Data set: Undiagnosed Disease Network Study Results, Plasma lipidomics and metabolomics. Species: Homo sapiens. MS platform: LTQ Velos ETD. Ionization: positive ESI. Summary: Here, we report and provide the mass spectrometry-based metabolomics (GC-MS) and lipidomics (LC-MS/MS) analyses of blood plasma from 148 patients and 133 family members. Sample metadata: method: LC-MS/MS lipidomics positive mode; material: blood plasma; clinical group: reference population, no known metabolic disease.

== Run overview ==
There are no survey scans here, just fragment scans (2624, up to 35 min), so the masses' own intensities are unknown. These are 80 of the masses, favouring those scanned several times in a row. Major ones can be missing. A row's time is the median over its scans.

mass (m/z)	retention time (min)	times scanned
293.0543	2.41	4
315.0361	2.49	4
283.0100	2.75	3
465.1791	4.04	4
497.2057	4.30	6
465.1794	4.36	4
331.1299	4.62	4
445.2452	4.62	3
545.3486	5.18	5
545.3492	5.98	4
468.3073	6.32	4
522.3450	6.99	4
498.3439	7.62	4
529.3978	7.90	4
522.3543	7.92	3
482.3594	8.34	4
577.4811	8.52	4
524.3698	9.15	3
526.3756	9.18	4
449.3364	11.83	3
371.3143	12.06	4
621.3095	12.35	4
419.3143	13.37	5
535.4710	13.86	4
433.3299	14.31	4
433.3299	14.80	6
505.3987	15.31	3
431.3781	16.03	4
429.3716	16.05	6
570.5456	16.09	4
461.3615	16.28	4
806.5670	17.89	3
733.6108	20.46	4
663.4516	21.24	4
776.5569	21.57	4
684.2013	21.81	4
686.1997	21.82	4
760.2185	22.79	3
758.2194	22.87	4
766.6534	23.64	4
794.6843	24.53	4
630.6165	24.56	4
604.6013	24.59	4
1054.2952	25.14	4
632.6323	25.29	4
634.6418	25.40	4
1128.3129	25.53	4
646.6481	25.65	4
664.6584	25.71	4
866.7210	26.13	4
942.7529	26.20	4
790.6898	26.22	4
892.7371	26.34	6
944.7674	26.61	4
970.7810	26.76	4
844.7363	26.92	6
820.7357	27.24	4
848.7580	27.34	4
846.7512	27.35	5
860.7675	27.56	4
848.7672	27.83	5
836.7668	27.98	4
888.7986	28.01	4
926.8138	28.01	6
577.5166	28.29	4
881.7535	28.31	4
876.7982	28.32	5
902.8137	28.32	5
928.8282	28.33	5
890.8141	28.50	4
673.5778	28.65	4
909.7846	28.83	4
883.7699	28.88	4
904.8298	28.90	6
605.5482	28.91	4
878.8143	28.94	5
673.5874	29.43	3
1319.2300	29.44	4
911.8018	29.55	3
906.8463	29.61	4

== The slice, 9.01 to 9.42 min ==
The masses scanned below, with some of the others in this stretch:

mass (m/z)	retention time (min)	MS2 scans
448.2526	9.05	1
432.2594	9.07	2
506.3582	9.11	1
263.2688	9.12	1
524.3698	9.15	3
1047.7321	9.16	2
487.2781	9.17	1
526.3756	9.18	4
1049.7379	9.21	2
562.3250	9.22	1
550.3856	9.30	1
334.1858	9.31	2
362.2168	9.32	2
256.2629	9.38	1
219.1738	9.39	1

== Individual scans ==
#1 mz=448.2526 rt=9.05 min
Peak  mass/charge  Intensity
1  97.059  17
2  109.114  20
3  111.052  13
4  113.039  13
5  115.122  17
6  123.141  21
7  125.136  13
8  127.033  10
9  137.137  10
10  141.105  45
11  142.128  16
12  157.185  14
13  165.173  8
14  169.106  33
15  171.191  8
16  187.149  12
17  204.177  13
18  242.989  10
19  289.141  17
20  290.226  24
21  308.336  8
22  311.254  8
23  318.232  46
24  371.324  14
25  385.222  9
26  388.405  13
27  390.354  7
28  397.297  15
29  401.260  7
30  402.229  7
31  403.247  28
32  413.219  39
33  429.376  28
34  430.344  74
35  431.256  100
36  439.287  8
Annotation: By mass alone: 115.122 C6H15N2+, 113.039 C9H5+.

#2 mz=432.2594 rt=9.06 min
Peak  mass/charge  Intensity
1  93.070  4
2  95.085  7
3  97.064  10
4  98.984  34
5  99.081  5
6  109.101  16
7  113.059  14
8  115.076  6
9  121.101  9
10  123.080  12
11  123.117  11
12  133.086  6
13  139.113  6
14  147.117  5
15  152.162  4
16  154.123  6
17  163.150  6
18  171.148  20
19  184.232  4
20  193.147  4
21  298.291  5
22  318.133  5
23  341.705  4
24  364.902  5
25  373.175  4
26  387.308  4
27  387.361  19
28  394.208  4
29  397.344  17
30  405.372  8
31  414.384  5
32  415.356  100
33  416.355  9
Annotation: By mass alone: 154.123 C9H16NO+, 147.117 C11H15+, 133.086 C6H13O3+, 123.117 C9H15+, 123.080 C8H11O+, 121.101 C9H13+, 115.076 C6H11O2+, 109.101 C8H13+, 99.081 C6H11O+, 95.085 C7H11+.

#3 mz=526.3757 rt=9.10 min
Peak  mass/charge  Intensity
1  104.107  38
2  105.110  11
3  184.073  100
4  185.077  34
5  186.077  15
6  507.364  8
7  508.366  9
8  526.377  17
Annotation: Ion formula C26H55NO7P+; adduct and structure open. Confidence 0.97. Class: Glycerophospholipids. The selected precursor is its M+2 isotope peak.

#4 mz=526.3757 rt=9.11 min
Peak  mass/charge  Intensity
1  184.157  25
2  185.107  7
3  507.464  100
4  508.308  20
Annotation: Ion formula C26H55NO7P+; adduct and structure open. The selected precursor is its M+2 isotope peak.

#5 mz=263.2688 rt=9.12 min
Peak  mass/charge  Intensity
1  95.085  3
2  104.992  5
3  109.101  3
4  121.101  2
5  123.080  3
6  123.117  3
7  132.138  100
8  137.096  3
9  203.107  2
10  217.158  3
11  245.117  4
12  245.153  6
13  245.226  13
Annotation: Best ion formula, uncertain: C14H35N2O2+. Confidence 0.74.
Fragment ions:
  m/z 132.138 C7H18NO+

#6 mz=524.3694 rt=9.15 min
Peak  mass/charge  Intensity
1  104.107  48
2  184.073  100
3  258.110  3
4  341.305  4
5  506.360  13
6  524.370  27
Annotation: Fragments are those of a lysophosphatidylcholine. Mass fits LPC 18:0, C26H54NO7P, as [M+H]+.
Fragment ions:
  m/z 524.370 precursor
  m/z 506.360 C26H53NO6P+ (H2O lost)
  m/z 184.073 C5H15NO4P+
  m/z 104.107 C5H14NO+

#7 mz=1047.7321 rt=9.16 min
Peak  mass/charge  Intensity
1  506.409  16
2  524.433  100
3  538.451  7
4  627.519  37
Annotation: Appears at about the same time as scan 6, and the two masses fit one molecule, C26H54NO7P, as [M+H]+ there and [2M+H]+ here. That would make the ion C52H109N2O14P2+.

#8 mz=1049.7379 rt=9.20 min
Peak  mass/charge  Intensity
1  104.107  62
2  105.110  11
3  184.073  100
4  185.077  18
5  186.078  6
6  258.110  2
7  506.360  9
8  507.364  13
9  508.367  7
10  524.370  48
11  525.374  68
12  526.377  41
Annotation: Ion formula C52H109N2O14P2+; adduct and structure open. The selected precursor is its M+2 isotope peak.

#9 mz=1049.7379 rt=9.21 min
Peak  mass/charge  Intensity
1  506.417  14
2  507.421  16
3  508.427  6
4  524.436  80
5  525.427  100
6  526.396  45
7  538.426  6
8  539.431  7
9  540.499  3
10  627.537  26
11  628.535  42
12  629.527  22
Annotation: Ion formula C52H109N2O14P2+; adduct and structure open. The selected precursor is its M+2 isotope peak.

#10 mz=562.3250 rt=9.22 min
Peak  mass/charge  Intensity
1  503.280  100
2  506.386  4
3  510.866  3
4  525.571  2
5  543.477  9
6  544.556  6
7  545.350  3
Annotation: Elutes with scan 6, and the two masses fit one molecule, C26H54NO7P, as [M+H]+ there and [M+K]+ here. So this ion is probably C26H54KNO7P+.

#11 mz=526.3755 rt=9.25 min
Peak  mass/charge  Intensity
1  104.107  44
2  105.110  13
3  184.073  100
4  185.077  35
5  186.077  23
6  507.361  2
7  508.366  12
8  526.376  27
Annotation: Best ion formula, uncertain: C26H55NO7P+. The selected precursor is its M+2 isotope peak. Confidence 0.84.

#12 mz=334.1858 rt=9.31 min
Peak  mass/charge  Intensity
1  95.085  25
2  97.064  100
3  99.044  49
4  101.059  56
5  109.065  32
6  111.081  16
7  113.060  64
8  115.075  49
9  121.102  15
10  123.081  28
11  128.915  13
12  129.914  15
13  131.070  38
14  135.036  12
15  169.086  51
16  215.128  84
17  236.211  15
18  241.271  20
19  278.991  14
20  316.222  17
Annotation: Best ion formula, uncertain: C15H28NO7+. This spectrum alone may not be enough to confirm it. Confidence 0.79.
Fragment ions:
  m/z 215.128 C11H19O4+
  m/z 169.086 C9H13O3+
  m/z 131.070 C6H11O3+
  m/z 123.081 C8H11O+
  m/z 115.075 C6H11O2+
  m/z 113.060 C6H9O2+
  m/z 111.081 C7H11O+
  m/z 109.065 C7H9O+
  m/z 101.059 C5H9O2+
  m/z 99.044 C5H7O2+
  m/z 97.064 C6H9O+
  m/z 95.085 C7H11+

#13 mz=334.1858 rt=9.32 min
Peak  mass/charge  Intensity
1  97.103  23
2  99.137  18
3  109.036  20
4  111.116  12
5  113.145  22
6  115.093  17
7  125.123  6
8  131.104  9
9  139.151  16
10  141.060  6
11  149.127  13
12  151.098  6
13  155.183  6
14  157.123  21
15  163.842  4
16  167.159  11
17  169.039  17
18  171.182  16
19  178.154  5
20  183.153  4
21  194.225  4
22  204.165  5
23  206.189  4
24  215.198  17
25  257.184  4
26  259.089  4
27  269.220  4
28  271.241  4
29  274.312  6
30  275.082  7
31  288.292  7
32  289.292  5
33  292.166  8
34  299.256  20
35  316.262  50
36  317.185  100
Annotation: By mass alone: 149.127 C6H17N2O2+, 111.116 C8H15+.

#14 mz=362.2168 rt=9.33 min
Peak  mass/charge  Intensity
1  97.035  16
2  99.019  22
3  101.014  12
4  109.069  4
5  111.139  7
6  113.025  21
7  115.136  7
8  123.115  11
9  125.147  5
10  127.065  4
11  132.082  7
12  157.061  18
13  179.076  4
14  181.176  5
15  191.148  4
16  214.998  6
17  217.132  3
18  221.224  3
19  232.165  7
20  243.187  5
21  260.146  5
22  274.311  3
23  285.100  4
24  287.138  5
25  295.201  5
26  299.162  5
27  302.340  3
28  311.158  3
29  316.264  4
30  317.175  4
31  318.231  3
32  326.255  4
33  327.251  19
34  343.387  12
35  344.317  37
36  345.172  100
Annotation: Ion formula C17H32NO7+; adduct and structure open. A better scan would help confirm this. Some main peaks are unassigned, so the spectrum may be mixed.

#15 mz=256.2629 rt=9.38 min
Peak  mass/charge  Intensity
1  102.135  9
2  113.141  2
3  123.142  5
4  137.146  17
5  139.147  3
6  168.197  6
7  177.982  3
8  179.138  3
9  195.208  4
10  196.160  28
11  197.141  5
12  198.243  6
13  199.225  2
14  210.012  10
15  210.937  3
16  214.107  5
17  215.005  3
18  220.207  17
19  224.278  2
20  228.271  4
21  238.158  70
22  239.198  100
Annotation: Best ion formula, uncertain: C16H34NO+. A better scan would help confirm this. Some main peaks are unassigned, so the spectrum may be mixed.

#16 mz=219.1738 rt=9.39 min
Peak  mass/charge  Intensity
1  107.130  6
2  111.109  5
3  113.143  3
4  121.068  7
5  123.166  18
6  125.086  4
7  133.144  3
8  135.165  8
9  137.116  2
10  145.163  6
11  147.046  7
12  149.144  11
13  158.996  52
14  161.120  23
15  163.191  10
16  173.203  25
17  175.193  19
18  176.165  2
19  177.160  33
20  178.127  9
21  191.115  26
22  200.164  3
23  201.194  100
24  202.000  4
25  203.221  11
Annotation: Best ion formula, uncertain: C15H23O+. A better scan would help confirm this. Some main peaks are unassigned, so the spectrum may be mixed.

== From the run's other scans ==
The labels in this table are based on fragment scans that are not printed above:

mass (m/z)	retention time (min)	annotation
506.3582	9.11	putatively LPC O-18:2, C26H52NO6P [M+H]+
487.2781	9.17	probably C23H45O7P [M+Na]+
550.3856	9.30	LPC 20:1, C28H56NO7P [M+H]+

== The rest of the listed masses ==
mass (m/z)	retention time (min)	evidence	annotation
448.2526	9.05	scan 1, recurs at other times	unknown (perhaps background, or a peak's tail)
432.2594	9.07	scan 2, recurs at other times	unknown (perhaps background, or a peak's tail)
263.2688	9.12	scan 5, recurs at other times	tentatively C14H35N2O2+ (perhaps background, or a peak's tail)
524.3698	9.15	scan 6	LPC 18:0, C26H54NO7P [M+H]+
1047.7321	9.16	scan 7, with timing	probably [2M+H]+ of the molecule that gives 524.3698 (LPC 18:0)
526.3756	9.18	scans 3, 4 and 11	perhaps an isotope peak of C26H55NO7P+
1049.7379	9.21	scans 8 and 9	perhaps an isotope peak of C52H109N2O14P2+
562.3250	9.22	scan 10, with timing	probably [M+K]+ of the molecule that gives 524.3698 (LPC 18:0)
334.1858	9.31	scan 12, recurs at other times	tentatively C15H28NO7+ (perhaps background, or a peak's tail)
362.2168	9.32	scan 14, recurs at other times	probably C17H32NO7+ (the spectrum may be mixed) (perhaps background, or a peak's tail)
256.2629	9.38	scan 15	tentatively C16H34NO+ (the spectrum may be mixed)
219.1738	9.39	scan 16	tentatively C15H23O+ (the spectrum may be mixed)

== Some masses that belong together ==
- At 9.15 min, 3 masses probably come from one molecule, LPC 18:0 (C26H54NO7P): 524.3698 [M+H]+, 562.3250 [M+K]+ and 1047.7321 [2M+H]+.